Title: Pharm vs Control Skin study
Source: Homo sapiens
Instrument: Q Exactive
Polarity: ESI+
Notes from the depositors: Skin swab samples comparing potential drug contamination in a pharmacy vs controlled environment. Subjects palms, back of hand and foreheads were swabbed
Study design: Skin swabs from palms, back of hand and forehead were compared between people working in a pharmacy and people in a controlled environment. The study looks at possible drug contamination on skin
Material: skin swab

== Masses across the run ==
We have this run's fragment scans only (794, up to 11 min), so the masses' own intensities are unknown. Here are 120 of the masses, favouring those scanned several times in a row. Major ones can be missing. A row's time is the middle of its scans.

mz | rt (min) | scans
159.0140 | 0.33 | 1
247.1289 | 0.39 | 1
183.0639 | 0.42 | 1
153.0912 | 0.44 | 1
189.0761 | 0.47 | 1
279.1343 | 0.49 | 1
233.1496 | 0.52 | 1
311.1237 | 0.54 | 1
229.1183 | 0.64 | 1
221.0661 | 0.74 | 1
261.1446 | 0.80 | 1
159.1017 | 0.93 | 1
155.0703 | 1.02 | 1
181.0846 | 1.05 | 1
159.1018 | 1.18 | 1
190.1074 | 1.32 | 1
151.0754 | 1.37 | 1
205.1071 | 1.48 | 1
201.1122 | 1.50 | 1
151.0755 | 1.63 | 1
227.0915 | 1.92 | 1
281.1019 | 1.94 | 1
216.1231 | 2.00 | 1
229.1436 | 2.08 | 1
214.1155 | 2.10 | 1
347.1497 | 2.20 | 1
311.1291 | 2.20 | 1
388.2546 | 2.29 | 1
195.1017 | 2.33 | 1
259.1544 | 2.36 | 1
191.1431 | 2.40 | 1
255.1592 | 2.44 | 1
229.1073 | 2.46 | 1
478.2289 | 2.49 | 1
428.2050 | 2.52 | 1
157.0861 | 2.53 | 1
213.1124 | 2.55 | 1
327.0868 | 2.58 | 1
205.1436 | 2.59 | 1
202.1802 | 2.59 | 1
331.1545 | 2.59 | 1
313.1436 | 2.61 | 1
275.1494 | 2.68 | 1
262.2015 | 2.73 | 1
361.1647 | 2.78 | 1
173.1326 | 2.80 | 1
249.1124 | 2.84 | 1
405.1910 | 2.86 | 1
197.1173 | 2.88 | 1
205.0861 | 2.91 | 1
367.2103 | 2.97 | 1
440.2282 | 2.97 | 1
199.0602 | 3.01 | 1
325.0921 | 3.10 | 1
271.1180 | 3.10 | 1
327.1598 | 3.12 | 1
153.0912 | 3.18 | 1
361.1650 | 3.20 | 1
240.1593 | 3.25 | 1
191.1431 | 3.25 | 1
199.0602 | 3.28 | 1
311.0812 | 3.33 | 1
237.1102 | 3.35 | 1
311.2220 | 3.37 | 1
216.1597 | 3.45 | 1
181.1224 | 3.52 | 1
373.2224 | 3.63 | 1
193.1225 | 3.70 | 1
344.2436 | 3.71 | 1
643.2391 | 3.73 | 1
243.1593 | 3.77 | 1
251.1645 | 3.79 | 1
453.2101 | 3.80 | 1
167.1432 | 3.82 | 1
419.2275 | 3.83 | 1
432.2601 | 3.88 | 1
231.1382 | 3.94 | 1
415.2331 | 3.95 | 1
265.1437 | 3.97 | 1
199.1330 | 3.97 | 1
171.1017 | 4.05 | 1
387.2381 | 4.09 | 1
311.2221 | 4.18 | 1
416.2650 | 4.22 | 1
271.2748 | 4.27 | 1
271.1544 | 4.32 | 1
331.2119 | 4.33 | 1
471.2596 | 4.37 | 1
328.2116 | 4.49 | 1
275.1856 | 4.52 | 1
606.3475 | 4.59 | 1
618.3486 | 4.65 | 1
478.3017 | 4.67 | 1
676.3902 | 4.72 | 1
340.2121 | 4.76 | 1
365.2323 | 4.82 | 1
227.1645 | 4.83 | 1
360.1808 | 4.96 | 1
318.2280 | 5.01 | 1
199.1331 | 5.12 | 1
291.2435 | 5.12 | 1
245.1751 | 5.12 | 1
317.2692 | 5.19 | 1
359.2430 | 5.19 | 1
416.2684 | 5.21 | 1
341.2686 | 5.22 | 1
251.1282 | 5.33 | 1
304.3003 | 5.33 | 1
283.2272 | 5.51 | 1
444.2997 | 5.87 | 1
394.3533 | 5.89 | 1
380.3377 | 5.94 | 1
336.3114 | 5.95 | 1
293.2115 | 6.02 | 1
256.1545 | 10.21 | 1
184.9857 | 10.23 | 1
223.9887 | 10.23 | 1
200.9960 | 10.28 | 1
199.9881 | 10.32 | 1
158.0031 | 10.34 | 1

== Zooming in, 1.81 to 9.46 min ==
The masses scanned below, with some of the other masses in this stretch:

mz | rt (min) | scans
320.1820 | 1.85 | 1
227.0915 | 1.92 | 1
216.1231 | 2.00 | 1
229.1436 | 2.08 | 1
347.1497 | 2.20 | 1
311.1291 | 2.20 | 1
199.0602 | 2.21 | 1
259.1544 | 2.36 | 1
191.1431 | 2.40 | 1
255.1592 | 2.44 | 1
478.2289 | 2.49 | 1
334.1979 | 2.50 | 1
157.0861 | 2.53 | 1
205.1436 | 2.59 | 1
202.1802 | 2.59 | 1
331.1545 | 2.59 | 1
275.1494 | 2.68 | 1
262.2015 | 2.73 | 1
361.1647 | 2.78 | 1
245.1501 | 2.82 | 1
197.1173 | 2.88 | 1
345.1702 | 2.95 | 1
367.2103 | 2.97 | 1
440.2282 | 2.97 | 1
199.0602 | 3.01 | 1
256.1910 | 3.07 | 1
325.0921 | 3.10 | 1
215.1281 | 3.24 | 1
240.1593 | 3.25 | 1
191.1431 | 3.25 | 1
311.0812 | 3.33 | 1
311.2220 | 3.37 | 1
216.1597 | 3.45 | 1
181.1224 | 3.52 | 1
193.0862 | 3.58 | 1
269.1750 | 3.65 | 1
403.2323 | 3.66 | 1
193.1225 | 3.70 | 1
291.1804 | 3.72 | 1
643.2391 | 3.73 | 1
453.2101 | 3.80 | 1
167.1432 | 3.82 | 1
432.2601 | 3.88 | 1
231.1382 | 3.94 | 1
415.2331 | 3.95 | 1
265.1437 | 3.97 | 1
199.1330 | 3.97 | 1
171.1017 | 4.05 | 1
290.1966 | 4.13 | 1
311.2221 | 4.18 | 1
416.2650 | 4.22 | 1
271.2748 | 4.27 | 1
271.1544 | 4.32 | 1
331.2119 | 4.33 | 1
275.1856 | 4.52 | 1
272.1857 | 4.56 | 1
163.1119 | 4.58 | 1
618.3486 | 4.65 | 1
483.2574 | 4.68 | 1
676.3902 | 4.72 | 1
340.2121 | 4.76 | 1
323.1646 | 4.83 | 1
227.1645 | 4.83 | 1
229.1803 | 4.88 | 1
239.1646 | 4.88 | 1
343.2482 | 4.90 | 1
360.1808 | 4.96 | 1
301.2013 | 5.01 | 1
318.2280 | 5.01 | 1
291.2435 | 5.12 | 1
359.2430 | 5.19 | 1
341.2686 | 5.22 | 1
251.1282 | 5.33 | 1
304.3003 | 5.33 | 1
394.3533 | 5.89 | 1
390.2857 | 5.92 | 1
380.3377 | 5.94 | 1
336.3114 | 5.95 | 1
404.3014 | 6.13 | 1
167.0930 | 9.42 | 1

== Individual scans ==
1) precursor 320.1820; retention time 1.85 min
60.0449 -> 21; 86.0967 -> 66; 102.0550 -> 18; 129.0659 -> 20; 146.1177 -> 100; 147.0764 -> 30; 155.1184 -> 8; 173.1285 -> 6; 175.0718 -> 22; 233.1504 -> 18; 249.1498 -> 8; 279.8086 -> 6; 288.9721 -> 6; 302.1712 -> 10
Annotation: Likely formula C13H25N3O6 ([M+H]+, ion C13H26N3O6+).
Peaks:
  302.1712 C13H24N3O5+ (H2O lost)
  233.1504 C10H21N2O4+ (C3H5NO2 lost)
  175.0718 C6H11N2O4+
  173.1285 C8H17N2O2+
  155.1184 C8H15N2O+
  147.0764 C5H11N2O3+
  146.1177 C7H16NO2+
  129.0659 C5H9N2O2+
  102.0550 C4H8NO2+
  86.0967 C5H12N+
  60.0449 C2H6NO+
Chance of each structure for C13H25N3O6 [M+H]+:
  COC(=O)C(CC(C)C)NC(=O)C(CO)NC(=O)C(N)CO (in silico), p=0.19
  CCC(C)C(NC(=O)C(CO)NC(=O)C(N)CO)C(=O)OC (in silico), p=0.03
  not listed, p=0.78

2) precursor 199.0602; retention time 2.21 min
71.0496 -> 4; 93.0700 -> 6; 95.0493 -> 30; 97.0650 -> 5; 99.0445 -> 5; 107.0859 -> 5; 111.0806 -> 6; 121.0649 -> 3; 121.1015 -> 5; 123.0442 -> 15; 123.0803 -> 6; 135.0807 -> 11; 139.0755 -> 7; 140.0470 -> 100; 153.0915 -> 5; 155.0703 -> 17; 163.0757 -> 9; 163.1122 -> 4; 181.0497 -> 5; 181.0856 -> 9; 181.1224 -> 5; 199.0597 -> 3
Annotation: Likely formula C9H10O5 ([M+H]+, ion C9H11O5+).
Peaks:
  199.0597 precursor
  181.0497 C9H9O4+ (H2O lost)
  155.0703 C8H11O3+ (CO2 lost)
  140.0470 C7H8O3+•
  123.0442 C7H7O2+ (C2H4O3 lost)
  111.0806 C7H11O+ (C2O4 lost)
  99.0445 C5H7O2+
  97.0650 C6H9O+
  95.0493 C6H7O+
  93.0700 C7H9+
  71.0496 C4H7O+

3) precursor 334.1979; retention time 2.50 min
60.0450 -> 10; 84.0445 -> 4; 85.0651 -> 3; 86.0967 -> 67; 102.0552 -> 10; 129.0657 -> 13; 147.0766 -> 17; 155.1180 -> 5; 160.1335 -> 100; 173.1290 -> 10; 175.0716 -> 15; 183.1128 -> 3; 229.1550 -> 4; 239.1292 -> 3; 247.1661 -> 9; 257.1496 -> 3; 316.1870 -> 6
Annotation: Likely formula C14H27N3O6 ([M+H]+, ion C14H28N3O6+).
Peaks:
  316.1870 C14H26N3O5+ (H2O lost)
  247.1661 C11H23N2O4+ (C3H5NO2 lost)
  175.0716 C6H11N2O4+
  173.1290 C8H17N2O2+
  160.1335 C8H18NO2+
  155.1180 C8H15N2O+
  147.0766 C5H11N2O3+
  129.0657 C5H9N2O2+
  102.0552 C4H8NO2+
  86.0967 C5H12N+
  60.0450 C2H6NO+
Chance of each structure for C14H27N3O6 [M+H]+:
  CCOC(=O)C(CC(C)C)NC(=O)C(CO)NC(=O)C(N)CO (in silico), p=0.12
  not listed, p=0.88

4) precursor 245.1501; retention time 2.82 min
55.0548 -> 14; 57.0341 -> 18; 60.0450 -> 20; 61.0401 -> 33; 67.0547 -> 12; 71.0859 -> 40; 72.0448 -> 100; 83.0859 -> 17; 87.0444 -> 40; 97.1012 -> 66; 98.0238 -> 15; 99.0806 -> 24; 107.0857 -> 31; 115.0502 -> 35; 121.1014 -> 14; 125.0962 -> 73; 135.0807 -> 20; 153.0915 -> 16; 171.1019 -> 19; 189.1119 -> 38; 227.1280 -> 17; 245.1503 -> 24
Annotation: By mass alone: 171.1019 C9H15O3+, 153.0915 C9H13O2+, 135.0807 C9H11O+, 125.0962 C8H13O+, 121.1014 C9H13+, 115.0502 C4H7N2O2+, 107.0857 C8H11+, 99.0806 C6H11O+, 98.0238 C4H4NO2+, 97.1012 C7H13+, 87.0444 C4H7O2+, 83.0859 C6H11+, 72.0448 C3H6NO+, 71.0859 C5H11+, 67.0547 C5H7+. Ranked ion formulas (unconfirmed): C11H21N2O4+ 0.43.

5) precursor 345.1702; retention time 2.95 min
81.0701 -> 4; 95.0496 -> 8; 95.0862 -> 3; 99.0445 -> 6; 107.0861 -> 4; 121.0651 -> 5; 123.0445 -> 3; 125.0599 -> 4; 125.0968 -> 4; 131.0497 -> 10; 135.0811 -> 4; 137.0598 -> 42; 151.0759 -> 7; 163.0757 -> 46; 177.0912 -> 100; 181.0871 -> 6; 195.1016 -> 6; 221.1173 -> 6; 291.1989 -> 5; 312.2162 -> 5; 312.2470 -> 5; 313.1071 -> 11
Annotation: Likely formula C20H24O5 ([M+H]+, ion C20H25O5+).
Peaks:
  221.1173 C13H17O3+
  195.1016 C11H15O3+
  181.0871 C10H13O3+
  177.0912 C11H13O2+
  163.0757 C10H11O2+
  151.0759 C9H11O2+
  137.0598 C8H9O2+
  135.0811 C9H11O+
  131.0497 C9H7O+
  125.0599 C7H9O2+
  121.0651 C8H9O+
  99.0445 C5H7O2+
  95.0496 C6H7O+

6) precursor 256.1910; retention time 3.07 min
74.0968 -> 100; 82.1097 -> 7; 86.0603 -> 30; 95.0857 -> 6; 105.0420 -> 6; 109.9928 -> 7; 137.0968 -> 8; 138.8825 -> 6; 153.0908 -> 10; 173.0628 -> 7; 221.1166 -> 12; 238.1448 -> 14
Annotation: Composition C14H26NO3+; not identified further.
Peaks:
  153.0908 C9H13O2+
  137.0968 C9H13O+
  95.0857 C7H11+
  86.0603 C4H8NO+
  74.0968 C4H12N+
Chance of each structure for C14H25NO3 [M+H]+:
  5-hexanoyl-5-hydroxy-1-(2-methylpropyl)pyrrolidin-2-one, CCCCCC(=O)C1(O)CCC(=O)N1CC(C)C, p=0.07
  not listed, p=0.93

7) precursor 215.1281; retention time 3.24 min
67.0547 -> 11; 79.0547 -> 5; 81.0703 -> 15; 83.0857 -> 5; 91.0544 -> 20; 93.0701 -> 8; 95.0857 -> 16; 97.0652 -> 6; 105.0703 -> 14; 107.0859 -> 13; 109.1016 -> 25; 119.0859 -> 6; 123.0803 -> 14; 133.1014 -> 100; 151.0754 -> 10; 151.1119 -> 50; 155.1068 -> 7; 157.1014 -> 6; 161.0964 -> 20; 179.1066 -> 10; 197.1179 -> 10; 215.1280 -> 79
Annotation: Tentatively the lipid FA 11:2;O2 (C11H18O4, [M+H]+).
Peaks:
  215.1280 precursor
  197.1179 C11H17O3+ (H2O lost)
  179.1066 C11H15O2+ (2 H2O lost)
  161.0964 C11H13O+ (3 H2O lost)
  155.1068 C9H15O2+ (C2H4O2 lost)
  151.1119 C10H15O+ (CH2O2 + H2O lost)
  151.0754 C9H11O2+
  133.1014 C10H13+
  119.0859 C9H11+
  109.1016 C8H13+
  107.0859 C8H11+
  105.0703 C8H9+
  97.0652 C6H9O+
  95.0857 C7H11+
  93.0701 C7H9+
  91.0544 C7H7+
  83.0857 C6H11+
  81.0703 C6H9+
  79.0547 C6H7+
  67.0547 C5H7+

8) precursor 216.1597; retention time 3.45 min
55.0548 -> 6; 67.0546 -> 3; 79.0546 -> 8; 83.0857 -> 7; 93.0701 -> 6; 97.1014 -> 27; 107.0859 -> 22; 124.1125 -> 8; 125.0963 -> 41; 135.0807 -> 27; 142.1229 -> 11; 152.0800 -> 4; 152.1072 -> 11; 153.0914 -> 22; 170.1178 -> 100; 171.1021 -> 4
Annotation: Likely formula C11H21NO3 ([M+H]+, ion C11H22NO3+).
Peaks:
  170.1178 C9H16NO2+ (C2H6O lost)
  153.0914 C9H13O2+
  152.1072 C9H14NO+
  142.1229 C8H16NO+ (C3H6O2 lost)
  135.0807 C9H11O+
  125.0963 C8H13O+ (C3H9NO2 lost)
  124.1125 C8H14N+ (C3H8O3 lost)
  107.0859 C8H11+
  97.1014 C7H13+
  93.0701 C7H9+
  83.0857 C6H11+
  79.0546 C6H7+
  55.0548 C4H7+
Chance of each structure for C11H21NO3 [M+H]+:
  ethyl 9-amino-9-oxononanoate, CCOC(=O)CCCCCCCC(N)=O, p=0.24
  not listed, p=0.76

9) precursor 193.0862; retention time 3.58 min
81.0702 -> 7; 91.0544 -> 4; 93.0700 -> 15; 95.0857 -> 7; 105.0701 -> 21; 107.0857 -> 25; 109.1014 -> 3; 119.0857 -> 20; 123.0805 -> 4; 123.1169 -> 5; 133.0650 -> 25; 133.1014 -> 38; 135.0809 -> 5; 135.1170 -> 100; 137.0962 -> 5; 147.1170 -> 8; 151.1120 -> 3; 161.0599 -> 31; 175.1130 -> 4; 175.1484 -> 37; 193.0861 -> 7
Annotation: Composition C11H13O3+; not identified further.
Peaks:
  193.0861 precursor
  161.0599 C10H9O2+ (CH4O lost)
  137.0962 C9H13O+ (C2O2 lost)
  135.0809 C9H11O+ (C2H2O2 lost)
  133.0650 C9H9O+ (C2H4O2 lost)
  119.0857 C9H11+ (C2H2O3 lost)
  107.0857 C8H11+ (C3H2O3 lost)
  105.0701 C8H9+ (C3H4O3 lost)
  95.0857 C7H11+ (C4H2O3 lost)
  93.0700 C7H9+
  81.0702 C6H9+

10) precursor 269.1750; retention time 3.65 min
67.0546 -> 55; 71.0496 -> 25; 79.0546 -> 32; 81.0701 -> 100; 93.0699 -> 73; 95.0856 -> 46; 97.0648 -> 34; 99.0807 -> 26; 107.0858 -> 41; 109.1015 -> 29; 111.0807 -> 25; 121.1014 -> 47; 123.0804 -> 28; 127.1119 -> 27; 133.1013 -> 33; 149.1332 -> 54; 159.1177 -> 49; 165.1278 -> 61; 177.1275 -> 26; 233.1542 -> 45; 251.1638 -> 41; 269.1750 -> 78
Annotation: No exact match. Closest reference: FA 18:2;O3 ([M+H-H2O]+ 311.2217), shifted by -42.0470 (-C3H6). That gives C15H25O4+. The formula is firmer than the structure.
Peaks:
  269.1750 precursor
  251.1638 C15H23O3+ (H2O lost)
  233.1542 C15H21O2+ (2 H2O lost)
  177.1275 C12H17O+ (C3H8O3 lost)
  165.1278 C11H17O+
  159.1177 C12H15+
  149.1332 C11H17+
  133.1013 C10H13+
  121.1014 C9H13+
  111.0807 C7H11O+
  109.1015 C8H13+
  107.0858 C8H11+
  97.0648 C6H9O+
  95.0856 C7H11+
  93.0699 C7H9+
  81.0701 C6H9+
  79.0546 C6H7+
  67.0546 C5H7+

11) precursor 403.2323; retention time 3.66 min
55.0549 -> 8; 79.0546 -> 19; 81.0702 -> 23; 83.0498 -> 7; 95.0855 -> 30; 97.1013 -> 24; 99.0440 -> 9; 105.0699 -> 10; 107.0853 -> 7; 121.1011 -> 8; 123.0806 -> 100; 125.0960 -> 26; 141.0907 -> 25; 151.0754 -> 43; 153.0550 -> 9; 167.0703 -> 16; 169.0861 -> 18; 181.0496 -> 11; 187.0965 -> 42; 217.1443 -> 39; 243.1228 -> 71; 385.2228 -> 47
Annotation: Formula C20H34O8 ([M+H]+), rings plus double bonds: 4. No structure assigned.
Peaks:
  385.2228 C20H33O7+ (H2O lost)
  243.1228 C12H19O5+
  217.1443 C11H21O4+
  187.0965 C9H15O4+
  181.0496 C9H9O4+
  169.0861 C9H13O3+
  167.0703 C9H11O3+
  153.0550 C8H9O3+
  151.0754 C9H11O2+
  141.0907 C8H13O2+
  125.0960 C8H13O+
  121.1011 C9H13+
  107.0853 C8H11+
  105.0699 C8H9+
  99.0440 C5H7O2+
  97.1013 C7H13+
  95.0855 C7H11+
  83.0498 C5H7O+
  81.0702 C6H9+
  79.0546 C6H7+
  55.0549 C4H7+

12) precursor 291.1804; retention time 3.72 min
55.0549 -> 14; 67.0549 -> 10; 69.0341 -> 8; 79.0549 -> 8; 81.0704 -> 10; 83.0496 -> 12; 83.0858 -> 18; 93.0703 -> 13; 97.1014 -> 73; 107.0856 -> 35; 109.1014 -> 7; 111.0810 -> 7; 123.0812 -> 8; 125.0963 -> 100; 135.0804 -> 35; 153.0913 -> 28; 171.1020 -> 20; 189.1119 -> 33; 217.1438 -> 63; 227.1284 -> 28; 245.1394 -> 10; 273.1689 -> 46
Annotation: Likely formula C14H26O6 ([M+H]+, ion C14H27O6+).
Peaks:
  245.1394 C12H21O5+ (C2H6O lost)
  227.1284 C12H19O4+
  217.1438 C11H21O4+ (C3H6O2 lost)
  189.1119 C9H17O4+
  171.1020 C9H15O3+
  153.0913 C9H13O2+
  135.0804 C9H11O+
  125.0963 C8H13O+
  111.0810 C7H11O+
  109.1014 C8H13+
  107.0856 C8H11+
  97.1014 C7H13+
  93.0703 C7H9+
  83.0858 C6H11+
  83.0496 C5H7O+
  81.0704 C6H9+
  79.0549 C6H7+
  69.0341 C4H5O+
  67.0549 C5H7+
  55.0549 C4H7+
Chance of each structure for C14H26O6 [M+H]+:
  9-O-(2,3-dihydroxypropyl) 1-O-ethyl nonanedioate, CCOC(=O)CCCCCCCC(=O)OCC(O)CO (in silico), p=0.18
  not listed, p=0.82

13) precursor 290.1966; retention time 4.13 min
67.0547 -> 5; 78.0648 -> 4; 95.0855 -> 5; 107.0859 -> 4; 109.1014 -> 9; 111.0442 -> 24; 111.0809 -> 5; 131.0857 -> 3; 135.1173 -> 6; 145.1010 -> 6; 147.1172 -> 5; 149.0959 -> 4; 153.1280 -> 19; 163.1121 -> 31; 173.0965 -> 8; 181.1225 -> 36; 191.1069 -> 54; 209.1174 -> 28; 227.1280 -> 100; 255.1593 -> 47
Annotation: Level 3: related to the [M+NH4]+ ion of 4-Oxododecanedioic acid, O=C(O)CCCCCCCC(=O)CCC(=O)O, with +C2H4 (+28.0313 Da). So [M+NH4]+ of C14H24O5. The scaffold is a hypothesis.
Peaks:
  255.1593 C14H23O4+ (H2O + NH3 lost)
  227.1280 C12H19O4+
  209.1174 C12H17O3+
  191.1069 C12H15O2+
  181.1225 C11H17O2+
  173.0965 C12H13O+
  163.1121 C11H15O+
  153.1280 C10H17O+
  149.0959 C10H13O+
  147.1172 C11H15+
  145.1010 C11H13+
  135.1173 C10H15+
  111.0809 C7H11O+
  111.0442 C6H7O2+
  109.1014 C8H13+
  107.0859 C8H11+
  95.0855 C7H11+

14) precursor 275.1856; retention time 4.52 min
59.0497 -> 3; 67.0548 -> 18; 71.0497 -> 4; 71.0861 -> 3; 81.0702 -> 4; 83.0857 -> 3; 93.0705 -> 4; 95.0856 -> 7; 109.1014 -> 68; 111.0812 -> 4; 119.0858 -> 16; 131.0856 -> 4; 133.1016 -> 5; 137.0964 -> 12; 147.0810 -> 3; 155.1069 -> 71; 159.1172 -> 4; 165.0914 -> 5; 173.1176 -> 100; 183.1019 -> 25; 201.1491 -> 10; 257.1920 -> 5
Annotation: Likely formula C14H26O5 ([M+H]+, ion C14H27O5+).
Peaks:
  201.1491 C11H21O3+ (C3H6O2 lost)
  173.1176 C9H17O3+
  159.1172 C12H15+
  155.1069 C9H15O2+
  137.0964 C9H13O+
  133.1016 C10H13+
  131.0856 C10H11+
  119.0858 C9H11+
  111.0812 C7H11O+
  109.1014 C8H13+
  95.0856 C7H11+
  71.0497 C4H7O+
  67.0548 C5H7+
Chance of each structure for C14H26O5 [M+H]+:
  diethyl 2-hydroxydecanedioate, CCOC(=O)CCCCCCCC(O)C(=O)OCC, p=0.21
  not listed, p=0.79

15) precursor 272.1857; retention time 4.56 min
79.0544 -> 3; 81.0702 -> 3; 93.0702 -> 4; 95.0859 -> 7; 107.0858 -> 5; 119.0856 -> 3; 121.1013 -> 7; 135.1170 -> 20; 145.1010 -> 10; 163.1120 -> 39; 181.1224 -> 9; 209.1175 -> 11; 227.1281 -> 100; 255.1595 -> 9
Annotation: Composition C14H26NO4+; not identified further.
Peaks:
  255.1595 C14H23O4+ (NH3 lost)
  227.1281 C12H19O4+ (C2H7N lost)
  209.1175 C12H17O3+
  181.1224 C11H17O2+ (C3H9NO2 lost)
  163.1120 C11H15O+
  145.1010 C11H13+
  135.1170 C10H15+
  121.1013 C9H13+
  107.0858 C8H11+
  95.0859 C7H11+

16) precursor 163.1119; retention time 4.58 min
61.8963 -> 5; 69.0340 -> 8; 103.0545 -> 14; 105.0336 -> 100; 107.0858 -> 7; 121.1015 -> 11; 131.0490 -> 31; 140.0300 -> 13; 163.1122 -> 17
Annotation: Composition C11H15O+; not identified further.
Peaks:
  163.1122 precursor
  121.1015 C9H13+ (C2H2O lost)
  107.0858 C8H11+ (C3H4O lost)
  105.0336 C7H5O+ (C4H10 lost)
  103.0545 C8H7+ (C3H8O lost)
  69.0340 C4H5O+ (C7H10 lost)

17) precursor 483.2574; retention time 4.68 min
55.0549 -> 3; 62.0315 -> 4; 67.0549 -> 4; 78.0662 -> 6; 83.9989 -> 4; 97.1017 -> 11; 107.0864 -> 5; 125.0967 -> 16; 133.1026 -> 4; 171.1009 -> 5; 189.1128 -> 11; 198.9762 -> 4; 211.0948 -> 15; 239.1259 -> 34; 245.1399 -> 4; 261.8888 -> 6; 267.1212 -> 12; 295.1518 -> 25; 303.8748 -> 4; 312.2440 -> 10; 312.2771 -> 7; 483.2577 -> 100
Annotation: Likely formula C23H40O9 ([M+Na]+, ion C23H40NaO9+).
Peaks:
  483.2577 precursor
  295.1518 C14H24NaO5+
  267.1212 C12H20NaO5+
  239.1259 C11H20NaO4+
  211.0948 C9H16NaO4+
  189.1128 C9H17O4+
  171.1009 C9H15O3+
  125.0967 C8H13O+
  107.0864 C8H11+
  97.1017 C7H13+
  67.0549 C5H7+
  55.0549 C4H7+
Chance of each structure for C23H40O9 [M+Na]+:
  CCOC(=O)CCCCCCCC(=O)OCC(CO)OC(=O)CCCCCCCC(=O)O (in silico), p=0.07
  CCOC(=O)CCCCCCCC(=O)OCC(O)COC(=O)CCCCCCCC(=O)O (in silico), p=0.03
  not listed, p=0.90

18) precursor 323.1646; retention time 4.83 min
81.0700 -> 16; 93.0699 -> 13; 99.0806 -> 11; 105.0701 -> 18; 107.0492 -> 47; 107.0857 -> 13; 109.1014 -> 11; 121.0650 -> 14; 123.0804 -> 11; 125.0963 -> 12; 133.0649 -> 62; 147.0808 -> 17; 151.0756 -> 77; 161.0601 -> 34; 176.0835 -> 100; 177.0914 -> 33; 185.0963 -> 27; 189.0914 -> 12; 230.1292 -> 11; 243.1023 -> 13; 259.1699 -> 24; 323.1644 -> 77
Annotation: Precursor ion composition C21H23O3+; no structure assigned.
Peaks:
  323.1644 precursor
  243.1023 C15H15O3+ (C6H8 lost)
  189.0914 C12H13O2+
  185.0963 C13H13O+
  177.0914 C11H13O2+
  176.0835 C11H12O2+•
  161.0601 C10H9O2+
  151.0756 C9H11O2+
  147.0808 C10H11O+
  133.0649 C9H9O+
  125.0963 C8H13O+
  121.0650 C8H9O+
  109.1014 C8H13+
  107.0857 C8H11+
  107.0492 C7H7O+
  105.0701 C8H9+
  99.0806 C6H11O+
  93.0699 C7H9+
  81.0700 C6H9+

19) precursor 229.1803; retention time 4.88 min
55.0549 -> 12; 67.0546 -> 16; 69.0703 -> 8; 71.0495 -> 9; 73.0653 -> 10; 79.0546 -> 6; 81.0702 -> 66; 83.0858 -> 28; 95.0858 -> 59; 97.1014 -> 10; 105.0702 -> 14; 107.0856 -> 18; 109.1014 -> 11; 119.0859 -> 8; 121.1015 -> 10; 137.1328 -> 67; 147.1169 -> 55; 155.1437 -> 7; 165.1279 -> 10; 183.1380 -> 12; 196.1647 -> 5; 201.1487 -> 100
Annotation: Likely formula C13H24O3 ([M+H]+, ion C13H25O3+).
Peaks:
  201.1487 C11H21O3+ (C2H4 lost)
  183.1380 C11H19O2+ (C2H6O lost)
  165.1279 C11H17O+
  155.1437 C10H19O+ (C3H6O2 lost)
  147.1169 C11H15+
  137.1328 C10H17+ (C3H8O3 lost)
  121.1015 C9H13+
  119.0859 C9H11+
  109.1014 C8H13+
  107.0856 C8H11+
  105.0702 C8H9+
  97.1014 C7H13+
  95.0858 C7H11+
  83.0858 C6H11+
  81.0702 C6H9+
  79.0546 C6H7+
  73.0653 C4H9O+
  71.0495 C4H7O+
  69.0703 C5H9+
  67.0546 C5H7+
  55.0549 C4H7+

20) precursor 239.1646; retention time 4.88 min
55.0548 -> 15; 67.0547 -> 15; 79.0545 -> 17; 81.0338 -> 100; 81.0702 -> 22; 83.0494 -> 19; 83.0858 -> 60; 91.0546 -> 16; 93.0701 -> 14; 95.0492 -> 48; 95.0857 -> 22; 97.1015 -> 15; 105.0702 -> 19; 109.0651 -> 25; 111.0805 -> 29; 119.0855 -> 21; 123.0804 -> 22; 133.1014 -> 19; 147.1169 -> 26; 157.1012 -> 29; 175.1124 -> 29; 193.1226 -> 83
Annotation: Likely formula C14H22O3 ([M+H]+, ion C14H23O3+).
Peaks:
  193.1226 C12H17O2+ (C2H6O lost)
  175.1124 C12H15O+
  157.1012 C12H13+
  147.1169 C11H15+ (C3H8O3 lost)
  133.1014 C10H13+
  119.0855 C9H11+
  111.0805 C7H11O+
  109.0651 C7H9O+
  105.0702 C8H9+
  97.1015 C7H13+
  95.0857 C7H11+
  95.0492 C6H7O+
  93.0701 C7H9+
  91.0546 C7H7+
  83.0858 C6H11+
  83.0494 C5H7O+
  81.0702 C6H9+
  81.0338 C5H5O+
  79.0545 C6H7+
  67.0547 C5H7+
  55.0548 C4H7+
Chance of each structure for C14H22O3 [M+H]+:
  CCOC(=O)CCCCCCCc1ccco1 (in silico), p=0.13
  ethyl 7-(2-oxocyclopent-3-en-1-yl)heptanoate, CCOC(=O)CCCCCCC1CC=CC1=O, p=0.03
  not listed, p=0.84

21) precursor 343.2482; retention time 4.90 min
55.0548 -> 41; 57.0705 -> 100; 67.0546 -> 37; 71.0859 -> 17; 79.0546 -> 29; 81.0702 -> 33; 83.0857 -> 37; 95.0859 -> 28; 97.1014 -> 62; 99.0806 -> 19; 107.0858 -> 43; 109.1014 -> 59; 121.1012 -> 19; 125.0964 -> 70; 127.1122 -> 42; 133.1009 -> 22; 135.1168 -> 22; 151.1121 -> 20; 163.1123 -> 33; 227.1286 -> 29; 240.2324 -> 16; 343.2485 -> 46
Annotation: Composition C19H35O5+; not identified further.
Peaks:
  343.2485 precursor
  227.1286 C12H19O4+
  163.1123 C11H15O+
  151.1121 C10H15O+
  135.1168 C10H15+
  133.1009 C10H13+
  127.1122 C8H15O+
  125.0964 C8H13O+
  121.1012 C9H13+
  109.1014 C8H13+
  107.0858 C8H11+
  99.0806 C6H11O+
  97.1014 C7H13+
  95.0859 C7H11+
  83.0857 C6H11+
  81.0702 C6H9+
  79.0546 C6H7+
  71.0859 C5H11+
  67.0546 C5H7+
  57.0705 C4H9+
  55.0548 C4H7+

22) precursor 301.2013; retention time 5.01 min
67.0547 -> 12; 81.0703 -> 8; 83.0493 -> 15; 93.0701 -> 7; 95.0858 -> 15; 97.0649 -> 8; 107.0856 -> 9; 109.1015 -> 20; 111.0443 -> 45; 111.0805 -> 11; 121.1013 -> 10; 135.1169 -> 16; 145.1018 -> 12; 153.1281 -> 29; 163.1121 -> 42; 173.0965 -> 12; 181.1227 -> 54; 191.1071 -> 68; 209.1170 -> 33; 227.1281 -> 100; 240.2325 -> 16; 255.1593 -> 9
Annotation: Likely formula C16H28O5 ([M+H]+, ion C16H29O5+).
Peaks:
  255.1593 C14H23O4+ (C2H6O lost)
  227.1281 C12H19O4+ (C4H10O lost)
  181.1227 C11H17O2+
  163.1121 C11H15O+
  153.1281 C10H17O+
  145.1018 C11H13+
  135.1169 C10H15+
  121.1013 C9H13+
  111.0805 C7H11O+
  111.0443 C6H7O2+
  109.1015 C8H13+
  107.0856 C8H11+
  97.0649 C6H9O+
  95.0858 C7H11+
  93.0701 C7H9+
  83.0493 C5H7O+
  81.0703 C6H9+
  67.0547 C5H7+
Chance of each structure for C16H28O5 [M+H]+:
  diethyl 4-oxododecanedioate, CCOC(=O)CCCCCCCC(=O)CCC(=O)OCC, p=0.47
  not listed, p=0.53

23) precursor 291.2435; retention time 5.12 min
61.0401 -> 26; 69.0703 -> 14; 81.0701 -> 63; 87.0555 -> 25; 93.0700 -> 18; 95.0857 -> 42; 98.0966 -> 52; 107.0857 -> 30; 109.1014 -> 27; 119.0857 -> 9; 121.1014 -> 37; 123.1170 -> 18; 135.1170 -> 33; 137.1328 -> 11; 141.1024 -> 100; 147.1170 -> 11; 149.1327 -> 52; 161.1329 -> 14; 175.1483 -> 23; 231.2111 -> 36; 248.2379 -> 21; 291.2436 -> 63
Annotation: Ion formula probably C18H31N2O+.
Peaks:
  291.2436 precursor
  248.2379 C17H30N+ (HNCO lost)
  231.2111 C17H27+ (CH4N2O lost)
  175.1483 C13H19+
  161.1329 C12H17+
  149.1327 C11H17+
  147.1170 C11H15+
  141.1024 C7H13N2O+
  137.1328 C10H17+
  135.1170 C10H15+
  123.1170 C9H15+
  121.1014 C9H13+
  119.0857 C9H11+
  109.1014 C8H13+
  107.0857 C8H11+
  98.0966 C6H12N+
  95.0857 C7H11+
  93.0700 C7H9+
  87.0555 C3H7N2O+
  81.0701 C6H9+
  69.0703 C5H9+

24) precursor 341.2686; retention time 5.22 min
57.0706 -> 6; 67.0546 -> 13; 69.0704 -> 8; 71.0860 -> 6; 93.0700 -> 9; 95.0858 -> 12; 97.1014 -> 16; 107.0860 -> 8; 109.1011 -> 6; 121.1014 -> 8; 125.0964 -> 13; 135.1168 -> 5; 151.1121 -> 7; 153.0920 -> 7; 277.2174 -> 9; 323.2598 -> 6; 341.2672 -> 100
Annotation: Composition C20H37O4+; not identified further.
Peaks:
  341.2672 precursor
  277.2174 C18H29O2+
  153.0920 C9H13O2+
  151.1121 C10H15O+
  135.1168 C10H15+
  125.0964 C8H13O+
  121.1014 C9H13+
  109.1011 C8H13+
  107.0860 C8H11+
  97.1014 C7H13+
  95.0858 C7H11+
  93.0700 C7H9+
  71.0860 C5H11+
  69.0704 C5H9+
  67.0546 C5H7+
  57.0706 C4H9+

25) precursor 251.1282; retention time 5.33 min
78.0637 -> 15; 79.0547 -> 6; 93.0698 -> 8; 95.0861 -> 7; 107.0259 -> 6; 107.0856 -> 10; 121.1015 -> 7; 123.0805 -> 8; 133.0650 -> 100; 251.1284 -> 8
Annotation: Composition C14H19O4+; not identified further.
Peaks:
  251.1284 precursor
  133.0650 C9H9O+
  121.1015 C9H13+
  107.0856 C8H11+
  95.0861 C7H11+
  93.0698 C7H9+
  79.0547 C6H7+

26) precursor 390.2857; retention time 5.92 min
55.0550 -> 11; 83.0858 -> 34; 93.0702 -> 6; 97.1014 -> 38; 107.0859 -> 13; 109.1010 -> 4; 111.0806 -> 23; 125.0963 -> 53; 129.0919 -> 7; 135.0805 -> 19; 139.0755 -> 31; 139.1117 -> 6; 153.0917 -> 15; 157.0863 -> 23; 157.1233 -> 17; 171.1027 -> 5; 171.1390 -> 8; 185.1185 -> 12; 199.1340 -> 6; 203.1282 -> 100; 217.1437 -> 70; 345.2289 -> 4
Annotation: Likely formula C20H36O6 ([M+NH4]+, ion C20H40NO6+).
Peaks:
  217.1437 C11H21O4+
  203.1282 C10H19O4+
  199.1340 C11H19O3+
  171.1390 C10H19O2+
  171.1027 C9H15O3+
  157.1233 C9H17O2+
  157.0863 C8H13O3+
  153.0917 C9H13O2+
  139.1117 C9H15O+
  139.0755 C8H11O2+
  135.0805 C9H11O+
  129.0919 C7H13O2+
  125.0963 C8H13O+
  111.0806 C7H11O+
  109.1010 C8H13+
  107.0859 C8H11+
  97.1014 C7H13+
  93.0702 C7H9+
  83.0858 C6H11+
  55.0550 C4H7+

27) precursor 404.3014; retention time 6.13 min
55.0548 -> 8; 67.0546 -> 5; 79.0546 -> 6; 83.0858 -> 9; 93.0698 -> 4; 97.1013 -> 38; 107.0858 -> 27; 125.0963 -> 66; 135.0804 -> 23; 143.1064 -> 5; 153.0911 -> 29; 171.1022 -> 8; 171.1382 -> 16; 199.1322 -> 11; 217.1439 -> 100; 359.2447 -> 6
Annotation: Likely formula C21H38O6 ([M+NH4]+, ion C21H42NO6+).
Peaks:
  217.1439 C11H21O4+
  199.1322 C11H19O3+
  171.1382 C10H19O2+
  171.1022 C9H15O3+
  153.0911 C9H13O2+
  143.1064 C8H15O2+
  135.0804 C9H11O+
  125.0963 C8H13O+
  107.0858 C8H11+
  97.1013 C7H13+
  93.0698 C7H9+
  83.0858 C6H11+
  79.0546 C6H7+
  67.0546 C5H7+
  55.0548 C4H7+
Chance of each structure for C21H38O6 [M+NH4]+:
  CCOC(=O)CCCCCCCOC(=O)CCCCCCCC(=O)OCC (in silico), p=0.12
  CCOC(=O)CCCCCCCC(=O)OCCCCCCCCCC(=O)O (in silico), p=0.07
  not listed, p=0.81

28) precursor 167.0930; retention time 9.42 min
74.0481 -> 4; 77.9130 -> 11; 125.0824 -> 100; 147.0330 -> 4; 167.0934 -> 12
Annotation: Likely formula C7H10N4O ([M+H]+, ion C7H11N4O+).
Peaks:
  167.0934 precursor
  125.0824 C5H9N4+ (C2H2O lost)
Chance of each structure for C7H10N4O [M+H]+:
  CC(=O)Nc1ncc(C)c(N)n1 (in silico), p=0.12
  CC(=O)Nc1nnc(C)c(C)n1 (in silico), p=0.07
  not listed, p=0.81

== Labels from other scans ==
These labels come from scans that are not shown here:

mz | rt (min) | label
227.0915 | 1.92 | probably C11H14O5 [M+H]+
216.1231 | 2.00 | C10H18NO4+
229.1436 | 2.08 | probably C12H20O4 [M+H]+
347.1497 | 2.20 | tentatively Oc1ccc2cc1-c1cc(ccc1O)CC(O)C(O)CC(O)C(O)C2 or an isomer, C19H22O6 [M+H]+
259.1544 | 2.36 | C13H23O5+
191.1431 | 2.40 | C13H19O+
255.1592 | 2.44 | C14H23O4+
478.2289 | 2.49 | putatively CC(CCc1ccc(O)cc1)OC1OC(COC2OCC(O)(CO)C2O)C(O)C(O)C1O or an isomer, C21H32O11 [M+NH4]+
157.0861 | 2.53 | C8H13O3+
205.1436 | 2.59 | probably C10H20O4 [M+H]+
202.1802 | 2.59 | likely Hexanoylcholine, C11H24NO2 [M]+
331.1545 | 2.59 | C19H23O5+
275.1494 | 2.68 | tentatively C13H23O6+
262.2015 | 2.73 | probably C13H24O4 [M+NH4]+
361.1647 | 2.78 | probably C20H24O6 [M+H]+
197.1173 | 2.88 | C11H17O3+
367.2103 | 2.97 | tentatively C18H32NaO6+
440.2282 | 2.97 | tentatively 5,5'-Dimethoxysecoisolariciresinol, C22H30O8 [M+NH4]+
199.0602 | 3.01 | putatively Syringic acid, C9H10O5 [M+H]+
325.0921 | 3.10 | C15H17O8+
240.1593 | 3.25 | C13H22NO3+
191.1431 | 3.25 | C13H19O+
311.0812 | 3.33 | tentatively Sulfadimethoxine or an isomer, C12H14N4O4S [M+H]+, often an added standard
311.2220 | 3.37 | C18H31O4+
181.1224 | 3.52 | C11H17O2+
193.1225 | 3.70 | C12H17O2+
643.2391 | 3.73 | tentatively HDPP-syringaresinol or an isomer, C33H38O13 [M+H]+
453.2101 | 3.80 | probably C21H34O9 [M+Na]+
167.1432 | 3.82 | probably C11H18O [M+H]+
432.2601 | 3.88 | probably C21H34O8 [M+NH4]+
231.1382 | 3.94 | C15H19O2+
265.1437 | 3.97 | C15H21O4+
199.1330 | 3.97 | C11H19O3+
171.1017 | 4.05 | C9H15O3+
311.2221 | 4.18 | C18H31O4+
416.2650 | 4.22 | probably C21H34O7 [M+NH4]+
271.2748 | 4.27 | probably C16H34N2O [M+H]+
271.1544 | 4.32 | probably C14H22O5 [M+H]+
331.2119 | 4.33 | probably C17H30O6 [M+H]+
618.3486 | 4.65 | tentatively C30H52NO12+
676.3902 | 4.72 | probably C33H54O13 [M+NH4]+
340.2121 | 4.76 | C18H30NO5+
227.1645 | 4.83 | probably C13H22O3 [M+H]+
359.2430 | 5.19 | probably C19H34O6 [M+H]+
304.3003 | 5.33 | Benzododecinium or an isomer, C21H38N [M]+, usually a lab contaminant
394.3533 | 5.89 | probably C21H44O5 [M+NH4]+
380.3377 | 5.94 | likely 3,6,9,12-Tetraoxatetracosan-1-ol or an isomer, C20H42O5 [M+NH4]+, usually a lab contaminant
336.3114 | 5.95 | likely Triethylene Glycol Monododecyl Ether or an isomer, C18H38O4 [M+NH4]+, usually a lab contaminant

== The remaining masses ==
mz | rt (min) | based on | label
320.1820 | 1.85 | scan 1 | probably C13H25N3O6 [M+H]+
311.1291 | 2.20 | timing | probably [M+H-2H2O]+ of the molecule that gives 347.1497 (tentatively Oc1ccc2cc1-c1cc(ccc1O)CC(O)C(O)CC(O)C(O)C2 or an isomer)
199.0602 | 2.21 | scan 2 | probably C9H10O5 [M+H]+
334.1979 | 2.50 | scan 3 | probably C14H27N3O6 [M+H]+
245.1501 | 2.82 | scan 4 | no label
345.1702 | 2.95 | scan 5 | probably C20H24O5 [M+H]+
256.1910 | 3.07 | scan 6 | C14H26NO3+
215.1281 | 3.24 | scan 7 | tentatively FA 11:2;O2, C11H18O4 [M+H]+
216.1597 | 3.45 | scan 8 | probably C11H21NO3 [M+H]+
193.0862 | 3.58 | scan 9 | C11H13O3+
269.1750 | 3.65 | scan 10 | C15H25O4+
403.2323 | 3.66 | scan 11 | probably C20H34O8 [M+H]+
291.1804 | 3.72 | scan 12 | probably C14H26O6 [M+H]+
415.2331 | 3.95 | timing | probably [M+H]+ of the molecule that gives 432.2601 (C21H34O8)
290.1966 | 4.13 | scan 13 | probably C14H24O5 [M+NH4]+
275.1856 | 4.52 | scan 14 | probably C14H26O5 [M+H]+
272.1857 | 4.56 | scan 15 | C14H26NO4+
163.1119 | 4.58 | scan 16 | C11H15O+
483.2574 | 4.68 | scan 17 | probably C23H40O9 [M+Na]+
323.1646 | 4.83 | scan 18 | C21H23O3+
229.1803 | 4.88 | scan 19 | probably C13H24O3 [M+H]+
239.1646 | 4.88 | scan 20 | probably C14H22O3 [M+H]+
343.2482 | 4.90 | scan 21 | C19H35O5+
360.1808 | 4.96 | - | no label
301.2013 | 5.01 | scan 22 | probably C16H28O5 [M+H]+
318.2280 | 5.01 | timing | probably [M+NH4]+ of the molecule that gives 301.2013 (C16H28O5)
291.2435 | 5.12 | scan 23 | tentatively C18H31N2O+
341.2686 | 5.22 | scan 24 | C20H37O4+
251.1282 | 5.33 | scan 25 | C14H19O4+
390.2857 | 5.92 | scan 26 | probably C20H36O6 [M+NH4]+
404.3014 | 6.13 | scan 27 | probably C21H38O6 [M+NH4]+
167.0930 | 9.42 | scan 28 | probably C7H10N4O [M+H]+

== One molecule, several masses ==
- At 2.20 min, 2 masses probably come from one molecule, tentatively Oc1ccc2cc1-c1cc(ccc1O)CC(O)C(O)CC(O)C(O)C2 or an isomer (C19H22O6): 347.1497 [M+H]+ and 311.1291 [M+H-2H2O]+.
- At 3.88 min, 2 masses probably come from one molecule, C21H34O8: 432.2601 [M+NH4]+ and 415.2331 [M+H]+.
- At 5.01 min, 2 masses probably come from one molecule, C16H28O5: 301.2013 [M+H]+ and 318.2280 [M+NH4]+.